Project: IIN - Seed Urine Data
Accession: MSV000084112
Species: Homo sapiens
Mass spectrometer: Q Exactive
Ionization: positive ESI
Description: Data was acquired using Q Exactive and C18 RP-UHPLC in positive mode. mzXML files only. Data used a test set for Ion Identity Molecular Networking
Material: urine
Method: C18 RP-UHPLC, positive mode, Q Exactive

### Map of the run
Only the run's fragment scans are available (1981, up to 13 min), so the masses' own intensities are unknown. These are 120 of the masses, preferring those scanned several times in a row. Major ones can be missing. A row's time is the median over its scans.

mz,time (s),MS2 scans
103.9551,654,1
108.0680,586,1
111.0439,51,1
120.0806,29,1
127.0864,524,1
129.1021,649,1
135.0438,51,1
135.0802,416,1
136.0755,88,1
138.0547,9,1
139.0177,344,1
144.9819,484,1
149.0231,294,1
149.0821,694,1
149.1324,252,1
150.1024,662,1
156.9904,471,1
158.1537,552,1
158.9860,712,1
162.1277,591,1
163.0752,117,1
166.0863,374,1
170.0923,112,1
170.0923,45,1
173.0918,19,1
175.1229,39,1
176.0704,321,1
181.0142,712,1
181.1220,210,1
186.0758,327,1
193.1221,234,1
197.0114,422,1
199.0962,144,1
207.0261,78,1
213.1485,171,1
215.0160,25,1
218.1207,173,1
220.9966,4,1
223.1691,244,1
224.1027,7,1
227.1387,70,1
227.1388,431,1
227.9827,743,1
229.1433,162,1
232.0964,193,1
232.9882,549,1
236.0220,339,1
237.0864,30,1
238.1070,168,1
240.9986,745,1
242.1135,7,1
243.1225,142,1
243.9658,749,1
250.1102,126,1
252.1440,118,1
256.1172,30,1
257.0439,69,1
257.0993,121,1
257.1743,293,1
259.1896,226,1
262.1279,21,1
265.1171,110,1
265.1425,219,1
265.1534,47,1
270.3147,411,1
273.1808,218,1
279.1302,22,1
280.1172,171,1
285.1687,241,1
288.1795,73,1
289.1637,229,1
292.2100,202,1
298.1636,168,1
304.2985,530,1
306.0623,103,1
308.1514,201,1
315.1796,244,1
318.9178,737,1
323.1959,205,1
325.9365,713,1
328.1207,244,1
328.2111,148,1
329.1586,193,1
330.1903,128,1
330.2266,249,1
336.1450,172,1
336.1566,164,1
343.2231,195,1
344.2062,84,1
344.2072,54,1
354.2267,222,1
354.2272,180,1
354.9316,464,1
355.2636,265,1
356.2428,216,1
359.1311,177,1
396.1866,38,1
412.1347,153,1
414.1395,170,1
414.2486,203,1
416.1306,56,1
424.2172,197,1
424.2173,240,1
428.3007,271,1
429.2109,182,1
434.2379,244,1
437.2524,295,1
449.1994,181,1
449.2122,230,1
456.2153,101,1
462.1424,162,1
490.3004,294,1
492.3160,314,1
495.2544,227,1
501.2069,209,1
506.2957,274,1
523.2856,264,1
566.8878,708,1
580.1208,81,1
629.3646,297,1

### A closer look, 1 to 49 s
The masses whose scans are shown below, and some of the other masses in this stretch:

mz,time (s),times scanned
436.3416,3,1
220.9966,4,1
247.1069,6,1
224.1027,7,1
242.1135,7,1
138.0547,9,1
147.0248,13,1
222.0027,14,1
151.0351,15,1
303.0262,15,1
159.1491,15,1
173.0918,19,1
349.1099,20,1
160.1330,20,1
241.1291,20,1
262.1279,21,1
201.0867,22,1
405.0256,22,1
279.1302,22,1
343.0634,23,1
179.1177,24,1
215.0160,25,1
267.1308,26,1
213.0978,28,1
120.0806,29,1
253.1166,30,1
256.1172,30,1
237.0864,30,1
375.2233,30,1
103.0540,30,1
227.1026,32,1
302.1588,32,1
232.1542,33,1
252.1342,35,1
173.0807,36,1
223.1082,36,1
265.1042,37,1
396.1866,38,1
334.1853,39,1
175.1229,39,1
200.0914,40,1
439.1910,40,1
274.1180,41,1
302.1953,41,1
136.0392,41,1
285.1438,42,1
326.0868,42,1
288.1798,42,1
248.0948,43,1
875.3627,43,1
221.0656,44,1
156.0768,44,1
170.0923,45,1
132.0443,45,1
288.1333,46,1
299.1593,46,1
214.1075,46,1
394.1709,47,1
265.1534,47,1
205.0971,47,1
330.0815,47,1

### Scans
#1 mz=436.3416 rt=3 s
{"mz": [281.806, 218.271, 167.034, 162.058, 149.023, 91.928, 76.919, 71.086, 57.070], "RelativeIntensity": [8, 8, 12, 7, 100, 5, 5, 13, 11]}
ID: Ion C26H46NO4+, likely [M+NH4]+ of C26H42O4; structure open. (p = 0.91).
Chance of each structure for C26H42O4 [M+NH4]+: Dinonyl phthalate, CCCCCCCCCOC(=O)c1ccccc1C(=O)OCCCCCCCCC 0.11 | Octyl decyl phthalate, CCCCCCCCCCOC(=O)c1ccccc1C(=O)OCCCCCCCC 0.05 | 1-O-heptyl 2-O-undecyl benzene-1,2-dicarboxylate, CCCCCCCCCCCOC(=O)c1ccccc1C(=O)OCCCCCCC 0.04 | bis(2-ethylheptyl) benzene-1,2-dicarboxylate, CCCCCC(CC)COC(=O)c1ccccc1C(=O)OCC(CC)CCCCC 0.03 | other 0.77
Peak formulas, by exact mass: m/z 57.070 C4H9+ | m/z 71.086 C5H11+ | m/z 149.023 C8H5O3+ | m/z 167.034 C8H7O4+

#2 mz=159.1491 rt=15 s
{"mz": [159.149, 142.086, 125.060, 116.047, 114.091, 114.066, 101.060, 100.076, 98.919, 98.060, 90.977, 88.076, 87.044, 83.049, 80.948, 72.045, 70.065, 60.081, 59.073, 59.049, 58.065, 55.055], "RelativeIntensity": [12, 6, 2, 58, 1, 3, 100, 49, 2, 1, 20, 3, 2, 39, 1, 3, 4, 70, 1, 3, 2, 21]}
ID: The ion is C8H19N2O+. (p = 1.00).
Chance of each structure for C8H19N2O [M]+: CC(CC(N)=O)C[N+](C)(C)C (in silico) 0.12 | (5-amino-5-oxopentyl)-trimethylazanium, C[N+](C)(C)CCCCC(N)=O 0.08 | (5-amino-5-oxopentan-2-yl)-trimethylazanium, CC(CCC(N)=O)[N+](C)(C)C 0.06 | other 0.74
Peak formulas, by exact mass: m/z 55.055 C4H7+ | m/z 60.081 C3H10N+ | m/z 70.065 C4H8N+ | m/z 83.049 C5H7O+ | m/z 100.076 C5H10NO+ | m/z 159.149 precursor

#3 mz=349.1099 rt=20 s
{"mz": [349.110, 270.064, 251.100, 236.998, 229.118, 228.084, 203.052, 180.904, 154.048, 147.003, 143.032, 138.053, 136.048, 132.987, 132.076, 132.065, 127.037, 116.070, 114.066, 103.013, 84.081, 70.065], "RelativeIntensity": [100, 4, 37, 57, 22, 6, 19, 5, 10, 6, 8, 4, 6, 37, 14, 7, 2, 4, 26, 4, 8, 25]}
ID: Neutral losses: C6H10O4 to 203.052. Low-mass fragments fit 132.065 C5H10NO3+, 116.070 C5H10NO2+, 114.066 C4H8N3O+, 84.081 C5H10N+, 70.065 C4H8N+.

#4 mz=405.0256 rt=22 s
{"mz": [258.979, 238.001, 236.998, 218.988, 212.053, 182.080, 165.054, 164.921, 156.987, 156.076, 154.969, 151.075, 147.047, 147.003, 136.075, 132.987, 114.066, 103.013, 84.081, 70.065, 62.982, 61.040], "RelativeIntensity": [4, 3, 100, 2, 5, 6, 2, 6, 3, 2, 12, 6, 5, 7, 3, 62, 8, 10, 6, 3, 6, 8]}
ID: Low-mass fragments fit 114.066 C4H8N3O+, 84.081 C5H10N+.

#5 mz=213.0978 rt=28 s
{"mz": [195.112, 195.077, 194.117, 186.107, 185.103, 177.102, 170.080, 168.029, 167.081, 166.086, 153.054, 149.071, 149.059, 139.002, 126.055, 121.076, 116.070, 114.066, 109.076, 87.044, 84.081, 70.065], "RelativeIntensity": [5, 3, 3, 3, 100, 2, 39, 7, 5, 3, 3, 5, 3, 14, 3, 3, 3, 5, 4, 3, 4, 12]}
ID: Ion C8H13N4O3+, likely [M+H]+ of C8H12N4O3; structure open. A better scan would help confirm this. (p = 0.85).
Chance of each structure for C8H12N4O3 [M+H]+: CN(C=O)c1c(N)n(C)c(=O)n(C)c1=O 0.43 | other 0.57
Peak formulas, by exact mass: m/z 70.065 C4H8N+ | m/z 84.081 C5H10N+ | m/z 114.066 C4H8N3O+ | m/z 170.080 C6H10N4O2+• | m/z 185.103 C7H13N4O2+

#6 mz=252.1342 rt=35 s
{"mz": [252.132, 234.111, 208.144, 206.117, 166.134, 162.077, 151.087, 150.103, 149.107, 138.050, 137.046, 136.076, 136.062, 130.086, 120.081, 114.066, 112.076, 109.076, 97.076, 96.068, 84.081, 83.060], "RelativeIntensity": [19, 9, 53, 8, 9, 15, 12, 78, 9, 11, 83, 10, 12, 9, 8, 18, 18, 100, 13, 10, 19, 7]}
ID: Best ion formula, uncertain: C12H18N3O3+. This ion alone may not settle the call. (p = 0.84).
Peak formulas, by exact mass: m/z 83.060 C4H7N2+ | m/z 84.081 C5H10N+ | m/z 97.076 C5H9N2+ | m/z 109.076 C6H9N2+ | m/z 112.076 C6H10NO+ | m/z 114.066 C4H8N3O+ | m/z 120.081 C8H10N+ | m/z 130.086 C6H12NO2+ | m/z 136.076 C8H10NO+ | m/z 149.107 C9H13N2+ | m/z 150.103 C8H12N3+ | m/z 151.087 C8H11N2O+ | m/z 166.134 C9H16N3+ | m/z 208.144 C11H18N3O+ | m/z 252.132 precursor

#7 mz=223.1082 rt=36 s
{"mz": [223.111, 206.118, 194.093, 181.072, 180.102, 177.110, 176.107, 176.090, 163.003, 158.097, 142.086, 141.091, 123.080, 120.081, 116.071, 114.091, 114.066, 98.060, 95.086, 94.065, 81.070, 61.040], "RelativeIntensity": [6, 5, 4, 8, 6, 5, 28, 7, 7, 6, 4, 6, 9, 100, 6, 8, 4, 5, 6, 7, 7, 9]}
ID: Ion C11H15N2O3+, likely [M+H]+ of C11H14N2O3; structure open. A better scan would help confirm this. (p = 0.84).
Peak formulas, by exact mass: m/z 81.070 C6H9+ | m/z 94.065 C6H8N+ | m/z 95.086 C7H11+ | m/z 98.060 C5H8NO+ | m/z 114.091 C6H12NO+ | m/z 116.071 C5H10NO2+ | m/z 120.081 C8H10N+ | m/z 123.080 C8H11O+ | m/z 141.091 C8H13O2+ | m/z 180.102 C10H14NO2+

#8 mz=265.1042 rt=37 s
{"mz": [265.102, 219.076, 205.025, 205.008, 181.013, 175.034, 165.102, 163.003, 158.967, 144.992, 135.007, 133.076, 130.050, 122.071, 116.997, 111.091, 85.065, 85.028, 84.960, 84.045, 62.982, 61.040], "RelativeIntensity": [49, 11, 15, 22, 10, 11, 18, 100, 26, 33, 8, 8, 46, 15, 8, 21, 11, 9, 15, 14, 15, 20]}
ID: Low-mass fragments fit 133.076 C8H9N2+, 130.050 C5H8NO3+, 122.071 C6H8N3+, 111.091 C6H11N2+, 85.065 C5H9O+, 85.028 C4H5O2+, 84.045 C4H6NO+.

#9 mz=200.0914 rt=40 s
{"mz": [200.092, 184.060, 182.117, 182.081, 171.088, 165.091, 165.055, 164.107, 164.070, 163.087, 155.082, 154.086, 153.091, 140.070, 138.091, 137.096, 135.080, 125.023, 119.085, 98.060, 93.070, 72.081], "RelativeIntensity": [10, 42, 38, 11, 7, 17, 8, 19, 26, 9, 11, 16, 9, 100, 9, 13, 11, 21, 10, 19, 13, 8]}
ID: Ion C9H14NO4+, likely [M+H]+ of C9H13NO4; structure open. (p = 0.79).
Peak formulas, by exact mass: m/z 72.081 C4H10N+ | m/z 93.070 C7H9+ | m/z 98.060 C5H8NO+ | m/z 125.023 C6H5O3+ | m/z 138.091 C8H12NO+ | m/z 140.070 C7H10NO2+ | m/z 154.086 C8H12NO2+ | m/z 164.070 C9H10NO2+ | m/z 165.055 C9H9O3+ | m/z 182.081 C9H12NO3+ | m/z 184.060 C8H10NO4+ | m/z 200.092 precursor

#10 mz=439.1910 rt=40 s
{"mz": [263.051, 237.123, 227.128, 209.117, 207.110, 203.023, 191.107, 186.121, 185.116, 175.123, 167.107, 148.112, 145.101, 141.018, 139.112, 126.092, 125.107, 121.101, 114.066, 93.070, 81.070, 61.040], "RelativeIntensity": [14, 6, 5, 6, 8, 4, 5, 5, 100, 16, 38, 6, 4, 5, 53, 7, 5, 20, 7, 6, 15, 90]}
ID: Formula candidates: C17H31N2O11+ 0.43. Low-mass fragments fit 148.112 C10H14N+, 139.112 C9H15O+, 126.092 C7H12NO+, 121.101 C9H13+, 114.066 C4H8N3O+, 93.070 C7H9+, 81.070 C6H9+.

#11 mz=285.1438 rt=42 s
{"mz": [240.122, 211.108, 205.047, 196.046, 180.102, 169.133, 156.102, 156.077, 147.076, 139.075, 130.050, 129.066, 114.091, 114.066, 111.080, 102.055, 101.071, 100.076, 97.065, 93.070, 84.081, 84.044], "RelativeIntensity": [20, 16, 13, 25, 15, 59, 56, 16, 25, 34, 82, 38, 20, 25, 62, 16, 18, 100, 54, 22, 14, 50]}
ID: Best ion formula, uncertain: C13H21N2O5+. (p = 0.56).
Peak formulas, by exact mass: m/z 84.044 C4H6NO+ | m/z 84.081 C5H10N+ | m/z 93.070 C7H9+ | m/z 97.065 C6H9O+ | m/z 100.076 C5H10NO+ | m/z 101.071 C4H9N2O+ | m/z 102.055 C4H8NO2+ | m/z 111.080 C7H11O+ | m/z 114.091 C6H12NO+ | m/z 129.066 C5H9N2O2+ | m/z 130.050 C5H8NO3+ | m/z 139.075 C8H11O2+ | m/z 147.076 C5H11N2O3+ | m/z 156.102 C8H14NO2+ | m/z 169.133 C9H17N2O+ | m/z 180.102 C10H14NO2+ | m/z 211.108 C10H15N2O3+ | m/z 240.122 C12H18NO4+

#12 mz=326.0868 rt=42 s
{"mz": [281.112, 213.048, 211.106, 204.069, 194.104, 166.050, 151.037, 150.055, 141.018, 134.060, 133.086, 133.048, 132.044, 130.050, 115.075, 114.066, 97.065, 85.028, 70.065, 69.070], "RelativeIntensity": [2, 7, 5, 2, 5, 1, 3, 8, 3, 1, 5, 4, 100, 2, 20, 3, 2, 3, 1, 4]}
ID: Ion C14H16NO8+, likely [M+H]+ of C14H15NO8; structure open. (p = 0.93). Likely class: Organooxygen compounds.
Chance of each structure for C14H15NO8 [M+H]+: O=C1Nc2ccccc2C1OC1OC(C(=O)O)C(O)C(O)C1O (in silico) 0.08 | Dihyroxy-1H-indole glucuronide I, O=C(O)C1OC(Oc2cc3[nH]ccc3cc2O)C(O)C(O)C1O 0.03 | other 0.89
Peak formulas, by exact mass: m/z 69.070 C5H9+ | m/z 115.075 C6H11O2+ | m/z 132.044 C8H6NO+ | m/z 150.055 C8H8NO2+

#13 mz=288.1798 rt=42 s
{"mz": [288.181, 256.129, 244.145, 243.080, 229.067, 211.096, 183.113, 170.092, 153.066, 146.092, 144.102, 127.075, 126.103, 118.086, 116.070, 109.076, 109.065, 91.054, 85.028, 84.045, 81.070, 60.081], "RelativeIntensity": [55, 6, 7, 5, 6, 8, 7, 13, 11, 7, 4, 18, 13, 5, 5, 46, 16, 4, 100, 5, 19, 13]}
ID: Lipid: CAR 7:1;O (C14H25NO5, [M+H]+).
Peak formulas, by exact mass: m/z 60.081 C3H10N+ | m/z 81.070 C6H9+ | m/z 84.045 C4H6NO+ | m/z 85.028 C4H5O2+ | m/z 91.054 C7H7+ | m/z 109.065 C7H9O+ | m/z 116.070 C5H10NO2+ | m/z 118.086 C5H12NO2+ | m/z 127.075 C7H11O2+ | m/z 144.102 C7H14NO2+ | m/z 211.096 C11H15O4+ | m/z 288.181 precursor

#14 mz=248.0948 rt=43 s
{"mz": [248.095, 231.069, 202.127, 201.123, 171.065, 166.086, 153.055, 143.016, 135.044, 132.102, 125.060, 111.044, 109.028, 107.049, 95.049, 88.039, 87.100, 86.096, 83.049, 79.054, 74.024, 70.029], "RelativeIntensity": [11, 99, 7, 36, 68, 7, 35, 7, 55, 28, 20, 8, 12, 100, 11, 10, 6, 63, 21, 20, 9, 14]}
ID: The ion is C10H18NO4S+. (p = 0.97).
Peak formulas, by exact mass: m/z 79.054 C6H7+ | m/z 83.049 C5H7O+ | m/z 95.049 C6H7O+ | m/z 107.049 C7H7O+ | m/z 109.028 C6H5O2+ | m/z 111.044 C6H7O2+ | m/z 125.060 C7H9O2+ | m/z 135.044 C8H7O2+ | m/z 143.016 C6H7O2S+ | m/z 153.055 C8H9O3+ | m/z 166.086 C9H12NO2+ | m/z 171.065 C8H11O4+ | m/z 231.069 C10H15O4S+ | m/z 248.095 precursor

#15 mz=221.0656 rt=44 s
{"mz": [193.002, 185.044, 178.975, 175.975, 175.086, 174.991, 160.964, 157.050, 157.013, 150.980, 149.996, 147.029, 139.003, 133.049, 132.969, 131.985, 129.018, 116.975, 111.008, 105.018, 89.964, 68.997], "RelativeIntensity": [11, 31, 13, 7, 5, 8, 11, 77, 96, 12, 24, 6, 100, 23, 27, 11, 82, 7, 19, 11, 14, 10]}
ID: Ion C8H13O7+, likely [M+H]+ of C8H12O7; structure open. (p = 1.00).
Peak formulas, by exact mass: m/z 68.997 C3HO2+ | m/z 105.018 C3H5O4+ | m/z 111.008 C5H3O3+ | m/z 129.018 C5H5O4+ | m/z 133.049 C5H9O4+ | m/z 147.029 C5H7O5+ | m/z 157.013 C6H5O5+ | m/z 157.050 C7H9O4+ | m/z 185.044 C8H9O5+

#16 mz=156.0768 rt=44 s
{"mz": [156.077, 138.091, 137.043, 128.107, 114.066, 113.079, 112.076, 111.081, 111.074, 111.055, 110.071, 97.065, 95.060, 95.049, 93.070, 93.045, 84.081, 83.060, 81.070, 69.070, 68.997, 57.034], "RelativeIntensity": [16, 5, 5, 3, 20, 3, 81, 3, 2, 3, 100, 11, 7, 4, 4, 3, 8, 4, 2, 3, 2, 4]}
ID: Ion C6H10N3O2+, likely [M+H]+ of C6H9N3O2; structure open. (p = 0.95).
Chance of each structure for C6H9N3O2 [M+H]+: histidine, NC(Cc1c[nH]cn1)C(=O)O 0.47 | other 0.53
Peak formulas, by exact mass: m/z 57.034 C3H5O+ | m/z 83.060 C4H7N2+ | m/z 84.081 C5H10N+ | m/z 95.060 C5H7N2+ | m/z 110.071 C5H8N3+ | m/z 114.066 C4H8N3O+ | m/z 156.077 precursor

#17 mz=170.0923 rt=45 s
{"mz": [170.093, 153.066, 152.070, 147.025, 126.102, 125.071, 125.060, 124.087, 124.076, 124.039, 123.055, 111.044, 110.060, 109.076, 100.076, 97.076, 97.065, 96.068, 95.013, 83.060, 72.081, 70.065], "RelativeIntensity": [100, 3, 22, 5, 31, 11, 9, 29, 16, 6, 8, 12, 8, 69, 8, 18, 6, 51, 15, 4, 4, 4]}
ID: The ion is C7H12N3O2+. (p = 1.00).
Peak formulas, by exact mass: m/z 70.065 C4H8N+ | m/z 72.081 C4H10N+ | m/z 83.060 C4H7N2+ | m/z 95.013 C5H3O2+ | m/z 97.065 C6H9O+ | m/z 97.076 C5H9N2+ | m/z 100.076 C5H10NO+ | m/z 109.076 C6H9N2+ | m/z 110.060 C6H8NO+ | m/z 111.044 C6H7O2+ | m/z 123.055 C6H7N2O+ | m/z 124.039 C6H6NO2+ | m/z 124.087 C6H10N3+ | m/z 125.071 C6H9N2O+ | m/z 126.102 C6H12N3+ | m/z 153.066 C7H9N2O2+ | m/z 170.093 precursor

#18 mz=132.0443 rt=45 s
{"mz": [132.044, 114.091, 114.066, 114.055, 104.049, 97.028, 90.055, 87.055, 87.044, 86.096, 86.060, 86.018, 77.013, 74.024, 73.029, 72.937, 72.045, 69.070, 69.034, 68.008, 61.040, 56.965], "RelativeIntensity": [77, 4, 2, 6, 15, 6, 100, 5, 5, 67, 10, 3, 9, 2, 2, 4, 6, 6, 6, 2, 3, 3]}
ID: The ion is C8H6NO+. This ion alone may not settle the call. Much of the strong signal is not assigned to this ion.

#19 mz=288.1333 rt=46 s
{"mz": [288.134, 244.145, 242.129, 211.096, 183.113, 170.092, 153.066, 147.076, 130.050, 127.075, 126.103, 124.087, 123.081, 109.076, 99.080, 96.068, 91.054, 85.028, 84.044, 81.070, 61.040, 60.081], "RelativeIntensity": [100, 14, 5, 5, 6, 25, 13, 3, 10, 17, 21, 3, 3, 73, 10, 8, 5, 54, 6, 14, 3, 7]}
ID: The ion is C15H18N3O3+. A better scan would help confirm this. (p = 0.91).
Peak formulas, by exact mass: m/z 60.081 C3H10N+ | m/z 81.070 C6H9+ | m/z 84.044 C4H6NO+ | m/z 85.028 C4H5O2+ | m/z 91.054 C7H7+ | m/z 99.080 C6H11O+ | m/z 109.076 C6H9N2+ | m/z 123.081 C8H11O+ | m/z 124.087 C6H10N3+ | m/z 126.103 C6H12N3+ | m/z 127.075 C7H11O2+ | m/z 130.050 C5H8NO3+ | m/z 147.076 C5H11N2O3+ | m/z 153.066 C7H9N2O2+ | m/z 170.092 C7H12N3O2+ | m/z 183.113 C9H15N2O2+ | m/z 242.129 C14H16N3O+ | m/z 244.145 C14H18N3O+ | m/z 288.134 precursor

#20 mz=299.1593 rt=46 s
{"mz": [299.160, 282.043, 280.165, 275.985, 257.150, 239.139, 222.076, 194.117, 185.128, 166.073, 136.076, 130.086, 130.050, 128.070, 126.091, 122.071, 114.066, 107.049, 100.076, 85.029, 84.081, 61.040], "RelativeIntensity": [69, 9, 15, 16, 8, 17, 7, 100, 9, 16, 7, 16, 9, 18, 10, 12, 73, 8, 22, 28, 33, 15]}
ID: Neutral losses: C2H4O2 to 239.139. Low-mass fragments fit 136.076 C8H10NO+, 130.086 C6H12NO2+, 130.050 C5H8NO3+, 128.070 C6H10NO2+, 126.091 C7H12NO+, 122.071 C6H8N3+, 114.066 C4H8N3O+, 107.049 C7H7O+, 100.076 C5H10NO+, 85.029 C4H5O2+, 84.081 C5H10N+.

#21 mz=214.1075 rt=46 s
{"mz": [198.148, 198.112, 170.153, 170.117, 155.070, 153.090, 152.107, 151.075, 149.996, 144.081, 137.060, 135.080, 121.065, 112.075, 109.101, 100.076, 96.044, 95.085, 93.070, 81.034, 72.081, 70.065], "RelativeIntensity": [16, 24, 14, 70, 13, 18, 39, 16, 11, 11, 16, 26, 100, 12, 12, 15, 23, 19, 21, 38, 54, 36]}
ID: The ion is C10H16NO4+. (p = 0.99).
Peak formulas, by exact mass: m/z 70.065 C4H8N+ | m/z 72.081 C4H10N+ | m/z 81.034 C5H5O+ | m/z 93.070 C7H9+ | m/z 95.085 C7H11+ | m/z 96.044 C5H6NO+ | m/z 100.076 C5H10NO+ | m/z 109.101 C8H13+ | m/z 112.075 C6H10NO+ | m/z 121.065 C8H9O+ | m/z 135.080 C9H11O+ | m/z 137.060 C8H9O2+ | m/z 151.075 C9H11O2+ | m/z 152.107 C9H14NO+ | m/z 153.090 C9H13O2+ | m/z 155.070 C8H11O3+ | m/z 170.117 C9H16NO2+

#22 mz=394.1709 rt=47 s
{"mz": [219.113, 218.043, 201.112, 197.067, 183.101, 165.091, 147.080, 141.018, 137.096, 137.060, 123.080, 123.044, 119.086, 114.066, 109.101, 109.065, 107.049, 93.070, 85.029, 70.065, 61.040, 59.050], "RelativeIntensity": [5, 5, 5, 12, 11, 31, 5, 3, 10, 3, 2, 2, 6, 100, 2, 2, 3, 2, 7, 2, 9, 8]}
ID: Low-mass fragments fit 137.096 C9H13O+, 119.086 C9H11+, 114.066 C4H8N3O+, 85.029 C4H5O2+, 59.050 C3H7O+.

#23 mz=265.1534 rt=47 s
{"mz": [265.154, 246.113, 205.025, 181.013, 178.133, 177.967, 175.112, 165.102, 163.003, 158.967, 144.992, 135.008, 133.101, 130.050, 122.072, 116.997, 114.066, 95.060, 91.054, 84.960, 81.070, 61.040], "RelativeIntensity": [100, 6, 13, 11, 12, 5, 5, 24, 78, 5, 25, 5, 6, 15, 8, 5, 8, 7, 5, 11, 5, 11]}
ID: Best ion formula, uncertain: C14H21N2O3+. The call may need more than this one scan.

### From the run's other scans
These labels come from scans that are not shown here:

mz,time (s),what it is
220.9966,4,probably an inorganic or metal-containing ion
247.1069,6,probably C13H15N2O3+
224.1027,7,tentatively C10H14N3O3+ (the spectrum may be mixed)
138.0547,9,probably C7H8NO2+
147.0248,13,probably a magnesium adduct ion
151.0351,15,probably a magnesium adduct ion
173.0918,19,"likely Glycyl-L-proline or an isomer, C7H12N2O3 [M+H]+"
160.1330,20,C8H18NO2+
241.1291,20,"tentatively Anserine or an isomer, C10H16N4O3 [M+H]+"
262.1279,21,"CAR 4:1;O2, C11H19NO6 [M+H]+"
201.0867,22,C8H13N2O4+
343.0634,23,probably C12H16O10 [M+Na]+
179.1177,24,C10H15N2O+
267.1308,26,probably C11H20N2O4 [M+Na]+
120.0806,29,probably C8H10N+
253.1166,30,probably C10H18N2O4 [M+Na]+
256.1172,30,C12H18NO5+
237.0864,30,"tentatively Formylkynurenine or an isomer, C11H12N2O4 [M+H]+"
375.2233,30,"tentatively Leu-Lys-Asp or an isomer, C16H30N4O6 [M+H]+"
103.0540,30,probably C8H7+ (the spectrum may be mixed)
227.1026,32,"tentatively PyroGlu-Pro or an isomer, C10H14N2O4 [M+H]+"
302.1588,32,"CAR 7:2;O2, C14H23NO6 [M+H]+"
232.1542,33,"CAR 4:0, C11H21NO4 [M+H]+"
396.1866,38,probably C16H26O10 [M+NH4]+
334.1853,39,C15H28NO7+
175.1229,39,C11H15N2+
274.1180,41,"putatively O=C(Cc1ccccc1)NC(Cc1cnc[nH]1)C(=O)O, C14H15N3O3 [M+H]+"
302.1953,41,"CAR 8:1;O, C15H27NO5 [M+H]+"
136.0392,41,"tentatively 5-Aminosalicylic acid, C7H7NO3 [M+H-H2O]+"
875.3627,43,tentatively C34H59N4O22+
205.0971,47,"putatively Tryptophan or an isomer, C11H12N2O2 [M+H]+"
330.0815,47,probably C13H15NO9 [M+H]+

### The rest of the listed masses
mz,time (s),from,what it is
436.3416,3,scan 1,probably C26H42O4 [M+NH4]+
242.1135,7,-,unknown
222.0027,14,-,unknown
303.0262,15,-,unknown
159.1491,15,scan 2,C8H19N2O+
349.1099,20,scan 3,unknown
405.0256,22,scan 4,unknown
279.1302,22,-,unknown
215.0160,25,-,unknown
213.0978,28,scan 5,probably C8H12N4O3 [M+H]+
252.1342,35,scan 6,tentatively C12H18N3O3+
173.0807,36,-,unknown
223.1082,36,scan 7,probably C11H14N2O3 [M+H]+
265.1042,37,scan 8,unknown
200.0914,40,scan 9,probably C9H13NO4 [M+H]+
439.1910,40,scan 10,unknown
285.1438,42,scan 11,tentatively C13H21N2O5+
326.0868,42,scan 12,probably C14H15NO8 [M+H]+
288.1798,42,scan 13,"CAR 7:1;O, C14H25NO5 [M+H]+"
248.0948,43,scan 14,C10H18NO4S+
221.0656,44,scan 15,probably C8H12O7 [M+H]+
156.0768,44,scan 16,probably C6H9N3O2 [M+H]+
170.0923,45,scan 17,C7H12N3O2+
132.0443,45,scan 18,probably C8H6NO+ (the spectrum may be mixed)
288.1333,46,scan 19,probably C15H18N3O3+
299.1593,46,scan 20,unknown
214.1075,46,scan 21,C10H16NO4+
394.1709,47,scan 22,unknown
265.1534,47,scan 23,tentatively C14H21N2O3+